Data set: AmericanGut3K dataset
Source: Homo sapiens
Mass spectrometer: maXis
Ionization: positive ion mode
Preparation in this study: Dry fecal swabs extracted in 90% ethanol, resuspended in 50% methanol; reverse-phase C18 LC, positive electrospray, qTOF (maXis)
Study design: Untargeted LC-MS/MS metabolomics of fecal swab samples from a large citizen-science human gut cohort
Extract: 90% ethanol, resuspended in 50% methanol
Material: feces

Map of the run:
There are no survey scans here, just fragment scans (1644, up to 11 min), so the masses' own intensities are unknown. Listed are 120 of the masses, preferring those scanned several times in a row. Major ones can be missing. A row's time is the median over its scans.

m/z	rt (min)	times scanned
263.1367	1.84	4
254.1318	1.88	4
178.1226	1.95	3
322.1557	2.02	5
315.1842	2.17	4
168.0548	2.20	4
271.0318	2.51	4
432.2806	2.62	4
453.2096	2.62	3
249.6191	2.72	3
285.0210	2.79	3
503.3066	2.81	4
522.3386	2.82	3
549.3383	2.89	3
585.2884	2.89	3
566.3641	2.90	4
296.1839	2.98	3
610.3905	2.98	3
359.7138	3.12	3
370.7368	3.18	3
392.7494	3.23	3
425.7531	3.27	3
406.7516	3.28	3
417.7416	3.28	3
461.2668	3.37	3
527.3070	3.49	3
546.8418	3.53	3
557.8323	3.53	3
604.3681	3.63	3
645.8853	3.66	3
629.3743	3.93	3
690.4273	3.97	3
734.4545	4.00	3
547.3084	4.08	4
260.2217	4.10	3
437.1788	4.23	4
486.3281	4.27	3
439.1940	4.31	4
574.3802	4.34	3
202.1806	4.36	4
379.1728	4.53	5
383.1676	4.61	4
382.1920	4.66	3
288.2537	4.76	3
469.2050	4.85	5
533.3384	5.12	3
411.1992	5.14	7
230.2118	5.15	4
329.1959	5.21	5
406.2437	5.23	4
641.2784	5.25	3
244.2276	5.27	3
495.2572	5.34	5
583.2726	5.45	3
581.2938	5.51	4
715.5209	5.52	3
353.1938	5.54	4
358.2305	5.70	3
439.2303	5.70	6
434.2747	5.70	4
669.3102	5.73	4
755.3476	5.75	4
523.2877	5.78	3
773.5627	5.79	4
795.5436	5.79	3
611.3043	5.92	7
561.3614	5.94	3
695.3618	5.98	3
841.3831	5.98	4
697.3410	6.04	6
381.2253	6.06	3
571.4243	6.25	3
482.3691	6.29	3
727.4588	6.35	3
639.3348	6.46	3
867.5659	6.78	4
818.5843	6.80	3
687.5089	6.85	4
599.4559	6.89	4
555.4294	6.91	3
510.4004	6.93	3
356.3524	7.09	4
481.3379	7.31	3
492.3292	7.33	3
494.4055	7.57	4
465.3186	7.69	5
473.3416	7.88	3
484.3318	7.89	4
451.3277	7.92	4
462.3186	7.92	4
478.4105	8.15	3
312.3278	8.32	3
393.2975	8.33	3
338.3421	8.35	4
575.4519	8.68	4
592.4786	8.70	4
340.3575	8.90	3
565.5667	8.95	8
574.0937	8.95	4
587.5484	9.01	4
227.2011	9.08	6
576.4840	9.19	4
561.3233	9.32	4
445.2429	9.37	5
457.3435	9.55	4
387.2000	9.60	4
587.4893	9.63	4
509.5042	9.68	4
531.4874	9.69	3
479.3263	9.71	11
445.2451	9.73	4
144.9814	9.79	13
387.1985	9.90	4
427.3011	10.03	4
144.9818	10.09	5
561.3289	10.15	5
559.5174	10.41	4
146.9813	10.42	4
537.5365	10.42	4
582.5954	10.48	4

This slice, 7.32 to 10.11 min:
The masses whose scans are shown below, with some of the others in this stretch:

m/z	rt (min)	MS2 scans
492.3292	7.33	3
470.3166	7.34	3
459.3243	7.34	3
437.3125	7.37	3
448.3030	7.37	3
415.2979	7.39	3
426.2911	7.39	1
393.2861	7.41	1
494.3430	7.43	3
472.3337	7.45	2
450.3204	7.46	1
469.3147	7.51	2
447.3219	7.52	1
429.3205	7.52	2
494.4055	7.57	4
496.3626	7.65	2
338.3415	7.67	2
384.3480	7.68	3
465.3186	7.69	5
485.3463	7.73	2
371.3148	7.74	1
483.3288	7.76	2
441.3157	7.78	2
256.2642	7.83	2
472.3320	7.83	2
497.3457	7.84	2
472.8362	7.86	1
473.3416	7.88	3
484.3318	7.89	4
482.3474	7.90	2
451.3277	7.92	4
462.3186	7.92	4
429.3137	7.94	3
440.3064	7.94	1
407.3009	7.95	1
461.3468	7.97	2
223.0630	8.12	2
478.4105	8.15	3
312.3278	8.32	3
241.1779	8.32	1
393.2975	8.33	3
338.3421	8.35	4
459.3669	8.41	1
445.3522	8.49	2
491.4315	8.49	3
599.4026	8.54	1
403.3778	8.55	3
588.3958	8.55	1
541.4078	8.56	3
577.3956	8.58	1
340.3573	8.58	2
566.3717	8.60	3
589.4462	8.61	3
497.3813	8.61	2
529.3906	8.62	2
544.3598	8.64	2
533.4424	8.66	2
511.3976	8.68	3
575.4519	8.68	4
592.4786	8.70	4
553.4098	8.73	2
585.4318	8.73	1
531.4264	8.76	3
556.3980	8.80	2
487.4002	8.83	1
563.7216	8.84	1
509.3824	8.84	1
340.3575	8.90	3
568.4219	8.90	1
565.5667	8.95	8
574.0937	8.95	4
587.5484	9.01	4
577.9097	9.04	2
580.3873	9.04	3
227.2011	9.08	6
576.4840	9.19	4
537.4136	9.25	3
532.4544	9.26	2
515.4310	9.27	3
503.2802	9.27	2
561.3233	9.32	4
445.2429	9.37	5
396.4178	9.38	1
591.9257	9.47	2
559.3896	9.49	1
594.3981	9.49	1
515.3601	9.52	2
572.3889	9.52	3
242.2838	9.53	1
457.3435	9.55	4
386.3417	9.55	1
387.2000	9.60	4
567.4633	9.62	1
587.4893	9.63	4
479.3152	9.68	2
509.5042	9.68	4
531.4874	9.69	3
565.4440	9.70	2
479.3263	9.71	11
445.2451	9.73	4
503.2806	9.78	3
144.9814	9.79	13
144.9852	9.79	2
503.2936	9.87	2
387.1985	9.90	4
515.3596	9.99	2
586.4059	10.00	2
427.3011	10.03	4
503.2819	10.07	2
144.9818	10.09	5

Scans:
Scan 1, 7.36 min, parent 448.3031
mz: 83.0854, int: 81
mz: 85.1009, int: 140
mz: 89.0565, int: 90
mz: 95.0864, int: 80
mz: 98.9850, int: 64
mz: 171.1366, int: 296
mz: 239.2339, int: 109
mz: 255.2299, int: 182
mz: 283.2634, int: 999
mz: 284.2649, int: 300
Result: Ion formula probably C26H42NO5+. This scan alone may not settle the call. Estimated probability 0.85.
Assigned peaks: m/z 83.0854 C6H11+; m/z 85.1009 C6H13+; m/z 171.1366 C10H19O2+; m/z 255.2299 C16H31O2+; m/z 283.2634 C18H35O2+

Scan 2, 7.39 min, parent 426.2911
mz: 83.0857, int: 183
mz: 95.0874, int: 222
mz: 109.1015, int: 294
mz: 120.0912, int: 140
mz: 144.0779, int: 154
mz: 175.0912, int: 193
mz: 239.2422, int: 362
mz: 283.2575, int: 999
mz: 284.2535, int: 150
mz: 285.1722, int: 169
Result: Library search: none. Formula: undetermined. Small ions: 109.1015 C8H13+, 83.0857 C6H11+.

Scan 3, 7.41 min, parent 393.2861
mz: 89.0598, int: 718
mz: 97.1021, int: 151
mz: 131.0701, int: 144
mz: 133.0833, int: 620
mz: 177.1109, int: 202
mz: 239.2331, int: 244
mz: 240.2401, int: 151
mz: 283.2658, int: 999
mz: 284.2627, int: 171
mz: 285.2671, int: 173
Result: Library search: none. Formula: undetermined. Small ions: 89.0598 C4H9O2+. Possible markers: 89.0598 (polyethylene glycol unit).

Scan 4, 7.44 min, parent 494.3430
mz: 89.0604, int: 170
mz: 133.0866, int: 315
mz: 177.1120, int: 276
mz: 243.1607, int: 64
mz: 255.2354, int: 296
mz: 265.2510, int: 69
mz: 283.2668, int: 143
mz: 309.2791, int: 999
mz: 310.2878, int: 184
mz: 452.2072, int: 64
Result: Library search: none. Formula: undetermined. Small ions: 89.0604 C4H9O2+. Possible markers: 89.0604 (polyethylene glycol unit).

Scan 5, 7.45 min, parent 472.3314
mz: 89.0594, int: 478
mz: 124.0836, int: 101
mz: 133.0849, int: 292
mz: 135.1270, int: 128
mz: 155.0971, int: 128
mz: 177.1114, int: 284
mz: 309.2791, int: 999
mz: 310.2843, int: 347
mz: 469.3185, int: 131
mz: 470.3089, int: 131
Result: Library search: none. Formula: undetermined. Small ions: 89.0594 C4H9O2+. Possible markers: 89.0594 (polyethylene glycol unit).

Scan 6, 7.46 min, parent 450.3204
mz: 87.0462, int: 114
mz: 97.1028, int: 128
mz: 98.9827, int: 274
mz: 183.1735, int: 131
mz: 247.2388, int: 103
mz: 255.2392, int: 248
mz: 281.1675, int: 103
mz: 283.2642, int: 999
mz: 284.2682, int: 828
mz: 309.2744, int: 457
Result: Ion formula probably C26H44NO5+.

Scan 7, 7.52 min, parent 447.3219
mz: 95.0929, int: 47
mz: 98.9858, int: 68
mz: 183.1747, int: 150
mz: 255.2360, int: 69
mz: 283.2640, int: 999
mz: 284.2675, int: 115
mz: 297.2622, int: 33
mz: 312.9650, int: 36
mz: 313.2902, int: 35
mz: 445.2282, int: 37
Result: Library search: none. Ranked ion formulas (unconfirmed): C26H43N2O4+ 0.13.

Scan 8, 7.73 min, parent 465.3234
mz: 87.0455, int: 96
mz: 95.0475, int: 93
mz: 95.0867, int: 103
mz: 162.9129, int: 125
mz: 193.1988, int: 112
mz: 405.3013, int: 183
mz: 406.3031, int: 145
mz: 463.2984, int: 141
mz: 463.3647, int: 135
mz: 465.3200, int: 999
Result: Ion formula probably C27H45O6+. This scan alone may not settle the call.

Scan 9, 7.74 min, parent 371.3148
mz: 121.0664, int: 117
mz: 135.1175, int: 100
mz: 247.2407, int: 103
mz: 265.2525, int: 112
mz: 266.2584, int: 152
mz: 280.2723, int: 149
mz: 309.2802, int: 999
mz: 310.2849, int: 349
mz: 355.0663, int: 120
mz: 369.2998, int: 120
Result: Ion formula probably C22H43O4+. Estimated probability 0.85.
Assigned peaks: m/z 135.1175 C10H15+; m/z 265.2525 C18H33O+; m/z 309.2802 C20H37O2+ (C2H6O2 lost)

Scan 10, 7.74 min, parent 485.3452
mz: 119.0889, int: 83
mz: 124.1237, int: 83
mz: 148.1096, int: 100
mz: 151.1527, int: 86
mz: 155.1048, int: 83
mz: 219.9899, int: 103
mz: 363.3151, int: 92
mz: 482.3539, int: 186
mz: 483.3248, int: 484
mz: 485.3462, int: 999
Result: Ion formula probably C27H49O7+. This scan alone may not settle the call.

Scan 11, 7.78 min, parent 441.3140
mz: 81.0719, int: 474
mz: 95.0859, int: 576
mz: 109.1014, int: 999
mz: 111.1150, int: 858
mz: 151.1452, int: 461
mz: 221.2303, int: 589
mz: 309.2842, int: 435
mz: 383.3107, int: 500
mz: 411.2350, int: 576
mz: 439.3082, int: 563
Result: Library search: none. Formula: undetermined. Small ions: 109.1014 C8H13+, 95.0859 C7H11+.

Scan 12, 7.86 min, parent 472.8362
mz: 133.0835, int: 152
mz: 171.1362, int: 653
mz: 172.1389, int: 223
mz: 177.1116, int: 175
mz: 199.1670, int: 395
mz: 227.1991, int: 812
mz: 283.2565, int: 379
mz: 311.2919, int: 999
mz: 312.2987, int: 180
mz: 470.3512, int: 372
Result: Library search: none. Formula: undetermined.

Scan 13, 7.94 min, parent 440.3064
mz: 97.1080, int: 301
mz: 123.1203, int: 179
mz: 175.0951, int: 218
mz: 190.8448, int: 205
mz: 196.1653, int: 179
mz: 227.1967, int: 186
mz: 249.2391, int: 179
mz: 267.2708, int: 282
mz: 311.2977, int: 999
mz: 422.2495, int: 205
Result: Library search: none. Formula: undetermined.

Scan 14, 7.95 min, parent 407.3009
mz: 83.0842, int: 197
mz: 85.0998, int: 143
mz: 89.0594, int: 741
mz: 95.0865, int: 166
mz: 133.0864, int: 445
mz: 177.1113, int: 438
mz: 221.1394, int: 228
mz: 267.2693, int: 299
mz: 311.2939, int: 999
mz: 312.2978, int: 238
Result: Ion formula probably C21H43O7+. This scan alone may not settle the call. Estimated probability 0.71.
Assigned peaks: m/z 89.0594 C4H9O2+; m/z 267.2693 C18H35O+; m/z 311.2939 C20H39O2+ (CH4O5 lost)

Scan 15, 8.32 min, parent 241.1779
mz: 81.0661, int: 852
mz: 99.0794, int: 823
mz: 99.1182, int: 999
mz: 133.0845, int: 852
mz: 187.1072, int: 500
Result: Ion formula probably C14H25O3+. This scan alone may not settle the call.

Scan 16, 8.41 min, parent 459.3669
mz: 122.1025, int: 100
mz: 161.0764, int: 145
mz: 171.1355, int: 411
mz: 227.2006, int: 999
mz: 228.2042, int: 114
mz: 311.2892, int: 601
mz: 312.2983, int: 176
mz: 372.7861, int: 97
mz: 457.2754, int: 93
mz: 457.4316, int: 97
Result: Ion formula probably C26H51O6+. This scan alone may not settle the call. Some main peaks are unassigned, so the spectrum may be mixed.

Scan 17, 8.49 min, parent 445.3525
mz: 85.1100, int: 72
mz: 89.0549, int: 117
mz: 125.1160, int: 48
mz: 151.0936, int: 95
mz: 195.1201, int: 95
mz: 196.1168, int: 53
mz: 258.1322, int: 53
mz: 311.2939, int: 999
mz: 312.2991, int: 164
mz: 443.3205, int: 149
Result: Ion formula probably C25H49O6+. Estimated probability 0.54.
Assigned peaks: m/z 311.2939 C20H39O2+
Structure candidates for C25H48O6 [M+H]+, most likely first: 3-[2-(2-octadecanoyloxyethoxy)ethoxy]propanoic acid, CCCCCCCCCCCCCCCCCC(=O)OCCOCCOCCC(=O)O: 0.09; 2-[2-(2-methoxy-2-oxoethoxy)ethoxy]ethyl octadecanoate, CCCCCCCCCCCCCCCCCC(=O)OCCOCCOCC(=O)OC: 0.07; not listed: 0.84

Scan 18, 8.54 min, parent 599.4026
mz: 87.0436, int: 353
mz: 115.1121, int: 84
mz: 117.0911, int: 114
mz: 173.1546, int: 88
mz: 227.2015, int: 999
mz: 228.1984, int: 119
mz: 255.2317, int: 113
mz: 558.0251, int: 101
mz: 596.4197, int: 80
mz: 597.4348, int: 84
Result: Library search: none. Formula: undetermined. Small ions: 117.0911 C6H13O2+, 115.1121 C7H15O+, 87.0436 C4H7O2+.

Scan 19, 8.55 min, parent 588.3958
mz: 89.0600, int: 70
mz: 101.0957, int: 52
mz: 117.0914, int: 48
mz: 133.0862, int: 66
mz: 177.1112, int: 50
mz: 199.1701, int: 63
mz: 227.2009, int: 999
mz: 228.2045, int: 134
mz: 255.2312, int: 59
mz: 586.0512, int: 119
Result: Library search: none. Formula: undetermined. Small ions: 89.0600 C4H9O2+.

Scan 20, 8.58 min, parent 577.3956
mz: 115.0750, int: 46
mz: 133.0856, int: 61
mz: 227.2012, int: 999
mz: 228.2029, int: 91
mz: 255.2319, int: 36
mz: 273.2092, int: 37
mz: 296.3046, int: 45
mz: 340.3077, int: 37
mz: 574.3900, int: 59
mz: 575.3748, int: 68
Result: Ion formula probably C30H57O10+. Estimated probability 0.63.
Assigned peaks: m/z 115.0750 C6H11O2+; m/z 227.2012 C14H27O2+
Structure candidates for C30H56O10 [M+H]+, most likely first: C=C(C)C(=O)OCCOCCOCCOCCOCCOCCOCCOC(=O)CCCCCCCCCCC: 0.30; CCCCCCCCCCCC(O)CC(=O)OC(CCCCCCC)CC(=O)OC1OC(CO)C(O)C(O)C1O: 0.13; CCCCCCCCCCCC(CC(=O)OC(=O)CC(O)CCCCCCC)OC1OC(CO)C(O)C(O)C1O: 0.06; not listed: 0.51

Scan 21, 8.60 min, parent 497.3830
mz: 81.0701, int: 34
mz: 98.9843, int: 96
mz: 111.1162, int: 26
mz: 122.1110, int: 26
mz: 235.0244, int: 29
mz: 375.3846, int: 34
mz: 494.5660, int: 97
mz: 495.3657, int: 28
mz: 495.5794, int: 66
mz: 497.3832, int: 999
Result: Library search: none. Formula: undetermined. Small ions: 111.1162 C8H15+, 81.0701 C6H9+.

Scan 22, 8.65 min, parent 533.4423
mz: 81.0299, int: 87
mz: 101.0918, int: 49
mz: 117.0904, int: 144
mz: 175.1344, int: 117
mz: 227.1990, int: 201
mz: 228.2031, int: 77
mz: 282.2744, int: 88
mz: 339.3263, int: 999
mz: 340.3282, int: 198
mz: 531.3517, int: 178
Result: Ion C30H61O7+, likely [M+H]+ of C30H60O7; structure open. This scan alone may not settle the call. Estimated probability 0.76.
Assigned peaks: m/z 117.0904 C6H13O2+; m/z 227.1990 C14H27O2+; m/z 339.3263 C22H43O2+
Structure candidates for C30H60O7 [M+H]+, most likely first: CCCCCCCCCCCCCCCCCCCC(=O)OCCOCCOCCOCCOCCO (in silico): 0.16; not listed: 0.84

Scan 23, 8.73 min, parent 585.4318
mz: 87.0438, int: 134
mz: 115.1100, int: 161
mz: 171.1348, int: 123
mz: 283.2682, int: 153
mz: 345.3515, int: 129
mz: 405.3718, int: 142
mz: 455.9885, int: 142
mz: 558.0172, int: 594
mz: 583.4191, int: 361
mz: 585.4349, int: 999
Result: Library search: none. Formula: undetermined. Small ions: 87.0438 C4H7O2+.

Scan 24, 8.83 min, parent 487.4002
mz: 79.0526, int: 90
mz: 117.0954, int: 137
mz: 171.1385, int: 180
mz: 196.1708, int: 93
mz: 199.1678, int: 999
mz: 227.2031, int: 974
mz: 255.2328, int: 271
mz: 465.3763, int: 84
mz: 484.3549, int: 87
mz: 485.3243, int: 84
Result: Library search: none. Formula: undetermined. Small ions: 171.1385 C10H19O2+.

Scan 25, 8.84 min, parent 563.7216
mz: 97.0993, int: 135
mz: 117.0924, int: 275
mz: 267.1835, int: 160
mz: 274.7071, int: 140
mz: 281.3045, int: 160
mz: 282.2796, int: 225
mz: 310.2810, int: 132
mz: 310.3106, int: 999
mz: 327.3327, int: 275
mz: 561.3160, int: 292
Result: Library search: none. Formula: undetermined.

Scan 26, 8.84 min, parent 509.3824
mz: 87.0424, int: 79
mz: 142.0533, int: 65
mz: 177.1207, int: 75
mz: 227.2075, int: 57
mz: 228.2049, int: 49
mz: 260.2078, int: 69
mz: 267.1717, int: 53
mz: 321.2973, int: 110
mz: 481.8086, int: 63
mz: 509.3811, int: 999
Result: Ion formula probably C30H53O6+. This scan alone may not settle the call.

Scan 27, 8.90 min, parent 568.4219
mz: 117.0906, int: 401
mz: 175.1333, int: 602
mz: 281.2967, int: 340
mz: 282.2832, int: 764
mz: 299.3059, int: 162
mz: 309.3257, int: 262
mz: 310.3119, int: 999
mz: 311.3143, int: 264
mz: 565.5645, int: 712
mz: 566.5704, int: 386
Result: Ion formula probably C32H58NO7+. This scan alone may not settle the call. Some main peaks are unassigned, so the spectrum may be mixed.

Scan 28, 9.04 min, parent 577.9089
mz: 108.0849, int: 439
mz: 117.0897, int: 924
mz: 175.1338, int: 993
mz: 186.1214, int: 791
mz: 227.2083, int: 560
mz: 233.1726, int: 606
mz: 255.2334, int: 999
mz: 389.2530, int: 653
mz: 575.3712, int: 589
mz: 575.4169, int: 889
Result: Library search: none. Formula: undetermined.

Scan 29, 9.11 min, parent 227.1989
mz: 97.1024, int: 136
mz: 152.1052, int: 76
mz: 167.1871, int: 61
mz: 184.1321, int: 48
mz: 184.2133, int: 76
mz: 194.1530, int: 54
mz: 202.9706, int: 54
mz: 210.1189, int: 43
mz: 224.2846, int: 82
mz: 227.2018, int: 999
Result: Ion formula probably C14H27O2+. This scan alone may not settle the call.

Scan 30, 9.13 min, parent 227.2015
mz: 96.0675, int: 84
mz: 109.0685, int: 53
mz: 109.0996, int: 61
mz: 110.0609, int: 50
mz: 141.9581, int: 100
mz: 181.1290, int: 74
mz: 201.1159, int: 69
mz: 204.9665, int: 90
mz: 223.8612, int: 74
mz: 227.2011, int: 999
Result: Ion formula probably C14H27O2+. This scan alone may not settle the call.

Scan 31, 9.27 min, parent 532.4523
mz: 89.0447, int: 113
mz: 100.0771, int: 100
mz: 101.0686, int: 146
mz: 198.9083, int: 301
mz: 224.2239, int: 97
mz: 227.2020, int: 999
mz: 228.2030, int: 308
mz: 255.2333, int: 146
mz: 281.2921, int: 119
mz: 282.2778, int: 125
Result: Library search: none. Formula: undetermined.

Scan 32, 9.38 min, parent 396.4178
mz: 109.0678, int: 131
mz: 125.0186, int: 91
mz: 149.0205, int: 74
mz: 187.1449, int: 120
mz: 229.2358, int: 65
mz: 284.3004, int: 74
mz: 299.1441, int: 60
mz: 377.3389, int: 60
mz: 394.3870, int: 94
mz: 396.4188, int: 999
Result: Ion formula probably C26H54NO+. This scan alone may not settle the call.

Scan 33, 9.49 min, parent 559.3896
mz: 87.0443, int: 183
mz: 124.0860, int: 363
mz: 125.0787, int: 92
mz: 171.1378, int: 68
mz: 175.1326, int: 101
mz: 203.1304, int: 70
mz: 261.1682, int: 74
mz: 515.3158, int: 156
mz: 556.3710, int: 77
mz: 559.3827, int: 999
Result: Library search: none. Formula: undetermined. Small ions: 124.0860 C6H10N3+, 87.0443 C4H7O2+.

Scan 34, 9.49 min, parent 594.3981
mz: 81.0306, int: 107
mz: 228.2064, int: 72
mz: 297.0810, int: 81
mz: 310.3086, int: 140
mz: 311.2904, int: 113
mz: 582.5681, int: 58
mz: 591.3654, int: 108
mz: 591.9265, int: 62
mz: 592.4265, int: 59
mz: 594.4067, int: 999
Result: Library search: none. Formula: undetermined.

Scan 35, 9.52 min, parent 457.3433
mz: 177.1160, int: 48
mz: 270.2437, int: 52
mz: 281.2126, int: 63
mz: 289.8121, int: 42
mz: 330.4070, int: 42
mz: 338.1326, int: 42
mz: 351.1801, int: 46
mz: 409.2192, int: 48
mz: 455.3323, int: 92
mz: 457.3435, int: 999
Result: Ion formula probably C28H45N2O3+. This scan alone may not settle the call.

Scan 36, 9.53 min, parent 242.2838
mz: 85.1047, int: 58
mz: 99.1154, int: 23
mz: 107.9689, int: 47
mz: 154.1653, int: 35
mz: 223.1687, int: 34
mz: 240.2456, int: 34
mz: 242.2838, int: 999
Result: The ion is C16H36N+.

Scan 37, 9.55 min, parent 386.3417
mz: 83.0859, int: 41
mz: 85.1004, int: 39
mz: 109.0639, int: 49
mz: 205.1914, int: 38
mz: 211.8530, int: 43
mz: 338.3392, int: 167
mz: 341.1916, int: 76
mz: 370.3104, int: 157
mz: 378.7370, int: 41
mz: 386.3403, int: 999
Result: The ion is C26H44NO+. This scan alone may not settle the call.

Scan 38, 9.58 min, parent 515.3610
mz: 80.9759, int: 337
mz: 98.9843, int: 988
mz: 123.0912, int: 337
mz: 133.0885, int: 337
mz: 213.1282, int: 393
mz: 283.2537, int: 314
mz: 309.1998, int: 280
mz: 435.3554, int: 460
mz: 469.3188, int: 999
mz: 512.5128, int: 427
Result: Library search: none. Formula: undetermined. Precursor loses C2H6O to 469.3188. Small ions: 123.0912 C7H11N2+.

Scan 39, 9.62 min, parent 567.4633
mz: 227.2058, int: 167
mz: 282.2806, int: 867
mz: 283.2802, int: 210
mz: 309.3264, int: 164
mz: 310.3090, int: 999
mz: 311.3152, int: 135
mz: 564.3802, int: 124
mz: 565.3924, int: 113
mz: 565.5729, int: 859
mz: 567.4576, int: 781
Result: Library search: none. Formula: undetermined.

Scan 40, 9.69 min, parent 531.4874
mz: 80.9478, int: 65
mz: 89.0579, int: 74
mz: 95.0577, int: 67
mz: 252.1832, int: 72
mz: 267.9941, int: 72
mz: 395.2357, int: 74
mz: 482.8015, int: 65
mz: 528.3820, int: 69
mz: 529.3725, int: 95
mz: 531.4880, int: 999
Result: Ion formula probably C32H64N2NaO2+. Another ion of the same compound would help confirm this.

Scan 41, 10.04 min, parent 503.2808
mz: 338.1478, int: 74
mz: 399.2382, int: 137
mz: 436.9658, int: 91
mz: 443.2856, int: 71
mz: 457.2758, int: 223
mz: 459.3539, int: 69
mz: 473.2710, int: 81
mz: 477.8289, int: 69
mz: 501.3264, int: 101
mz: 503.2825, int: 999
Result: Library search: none. Formula: undetermined. Precursor loses CH2O to 473.2710, CH2O2 to 457.2758.

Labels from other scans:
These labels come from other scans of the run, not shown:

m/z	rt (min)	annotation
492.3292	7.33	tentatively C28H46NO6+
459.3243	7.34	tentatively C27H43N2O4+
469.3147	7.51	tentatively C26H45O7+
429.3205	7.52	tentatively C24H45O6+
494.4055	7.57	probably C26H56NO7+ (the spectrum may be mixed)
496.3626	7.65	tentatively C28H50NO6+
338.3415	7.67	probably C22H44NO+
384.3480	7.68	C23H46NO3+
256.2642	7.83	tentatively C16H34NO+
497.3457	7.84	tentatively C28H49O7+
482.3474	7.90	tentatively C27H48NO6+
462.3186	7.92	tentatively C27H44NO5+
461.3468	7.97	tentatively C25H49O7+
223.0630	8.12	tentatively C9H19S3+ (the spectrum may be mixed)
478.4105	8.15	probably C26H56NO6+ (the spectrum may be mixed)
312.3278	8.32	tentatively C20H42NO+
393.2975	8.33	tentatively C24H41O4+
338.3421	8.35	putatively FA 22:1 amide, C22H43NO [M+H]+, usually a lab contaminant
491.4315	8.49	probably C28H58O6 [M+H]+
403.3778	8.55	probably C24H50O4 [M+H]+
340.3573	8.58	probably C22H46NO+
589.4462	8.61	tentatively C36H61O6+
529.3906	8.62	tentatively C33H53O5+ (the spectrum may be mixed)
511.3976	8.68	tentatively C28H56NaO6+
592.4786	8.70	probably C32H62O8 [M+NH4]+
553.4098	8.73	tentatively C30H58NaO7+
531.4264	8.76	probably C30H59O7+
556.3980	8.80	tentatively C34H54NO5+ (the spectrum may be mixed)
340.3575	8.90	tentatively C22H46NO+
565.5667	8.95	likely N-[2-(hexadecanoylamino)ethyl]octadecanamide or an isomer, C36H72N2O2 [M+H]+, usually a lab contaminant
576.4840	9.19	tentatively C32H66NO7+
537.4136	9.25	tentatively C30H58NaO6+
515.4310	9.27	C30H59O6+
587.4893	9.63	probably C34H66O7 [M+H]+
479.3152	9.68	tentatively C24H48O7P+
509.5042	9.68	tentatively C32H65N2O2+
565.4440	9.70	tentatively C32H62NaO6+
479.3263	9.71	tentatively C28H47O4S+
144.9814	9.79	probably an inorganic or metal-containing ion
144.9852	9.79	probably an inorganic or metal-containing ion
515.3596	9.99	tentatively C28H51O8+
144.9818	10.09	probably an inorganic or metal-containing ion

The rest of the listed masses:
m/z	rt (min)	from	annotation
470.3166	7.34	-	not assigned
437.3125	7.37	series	likely an ethoxylated polymer, one of a series 44.026 Da apart in neutral mass
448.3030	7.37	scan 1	tentatively C26H42NO5+
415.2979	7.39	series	likely an ethoxylated polymer, one of a series 44.026 Da apart in neutral mass
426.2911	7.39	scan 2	not assigned
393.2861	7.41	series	likely an ethoxylated polymer, one of a series 44.026 Da apart in neutral mass
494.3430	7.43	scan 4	not assigned
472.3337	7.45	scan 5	not assigned
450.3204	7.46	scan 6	tentatively C26H44NO5+
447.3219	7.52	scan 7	not assigned
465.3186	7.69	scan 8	tentatively C27H45O6+
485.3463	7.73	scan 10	tentatively C27H49O7+
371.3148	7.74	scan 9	tentatively C22H43O4+
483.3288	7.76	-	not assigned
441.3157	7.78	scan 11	not assigned
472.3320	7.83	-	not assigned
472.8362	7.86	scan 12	not assigned
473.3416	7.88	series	likely an ethoxylated polymer, one of a series 44.026 Da apart in neutral mass
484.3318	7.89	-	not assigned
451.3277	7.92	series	likely an ethoxylated polymer, one of a series 44.026 Da apart in neutral mass
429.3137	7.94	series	likely an ethoxylated polymer, one of a series 44.026 Da apart in neutral mass
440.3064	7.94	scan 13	not assigned
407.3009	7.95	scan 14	tentatively C21H43O7+, in a PEG-type series, so probably a contaminant
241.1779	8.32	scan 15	tentatively C14H25O3+
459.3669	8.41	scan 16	tentatively C26H51O6+ (the spectrum may be mixed)
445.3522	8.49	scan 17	tentatively C25H49O6+
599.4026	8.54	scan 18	not assigned
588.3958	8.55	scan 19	not assigned
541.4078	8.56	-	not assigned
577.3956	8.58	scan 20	tentatively C30H57O10+
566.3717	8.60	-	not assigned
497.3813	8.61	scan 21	not assigned
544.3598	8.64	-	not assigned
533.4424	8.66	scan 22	probably C30H60O7 [M+H]+
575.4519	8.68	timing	probably [M+H]+ of the molecule that gives 592.4786 (C32H62O8)
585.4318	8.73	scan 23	not assigned
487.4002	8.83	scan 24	not assigned
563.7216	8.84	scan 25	not assigned
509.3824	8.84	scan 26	tentatively C30H53O6+
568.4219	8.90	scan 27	tentatively C32H58NO7+ (the spectrum may be mixed)
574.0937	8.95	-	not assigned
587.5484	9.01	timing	probably [M+Na]+ of the molecule that gives 565.5667 (likely N-[2-(hexadecanoylamino)ethyl]octadecanamide or an isomer), usually a lab contaminant
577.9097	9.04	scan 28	not assigned
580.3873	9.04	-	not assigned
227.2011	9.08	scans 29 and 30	tentatively C14H27O2+
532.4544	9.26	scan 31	not assigned
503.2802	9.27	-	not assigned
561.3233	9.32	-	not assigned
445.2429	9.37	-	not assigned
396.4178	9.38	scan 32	tentatively C26H54NO+
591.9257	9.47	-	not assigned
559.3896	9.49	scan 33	not assigned
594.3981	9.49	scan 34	not assigned
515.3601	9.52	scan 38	not assigned
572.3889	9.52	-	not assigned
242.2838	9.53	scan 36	probably C16H36N+
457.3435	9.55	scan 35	tentatively C28H45N2O3+
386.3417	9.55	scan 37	probably C26H44NO+
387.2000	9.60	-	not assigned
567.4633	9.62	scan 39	not assigned
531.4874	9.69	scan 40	tentatively C32H64N2NaO2+
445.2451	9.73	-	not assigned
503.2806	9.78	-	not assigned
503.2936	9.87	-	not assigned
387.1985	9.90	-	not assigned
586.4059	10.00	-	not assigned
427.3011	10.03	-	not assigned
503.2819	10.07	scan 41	not assigned

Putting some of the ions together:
- At 8.70 min, 2 masses probably come from one molecule, C32H62O8: 592.4786 [M+NH4]+ and 575.4519 [M+H]+.
- At 8.95 min, 2 masses probably come from one molecule, likely N-[2-(hexadecanoylamino)ethyl]octadecanamide or an isomer (C36H72N2O2), usually a lab contaminant: 565.5667 [M+H]+ and 587.5484 [M+Na]+.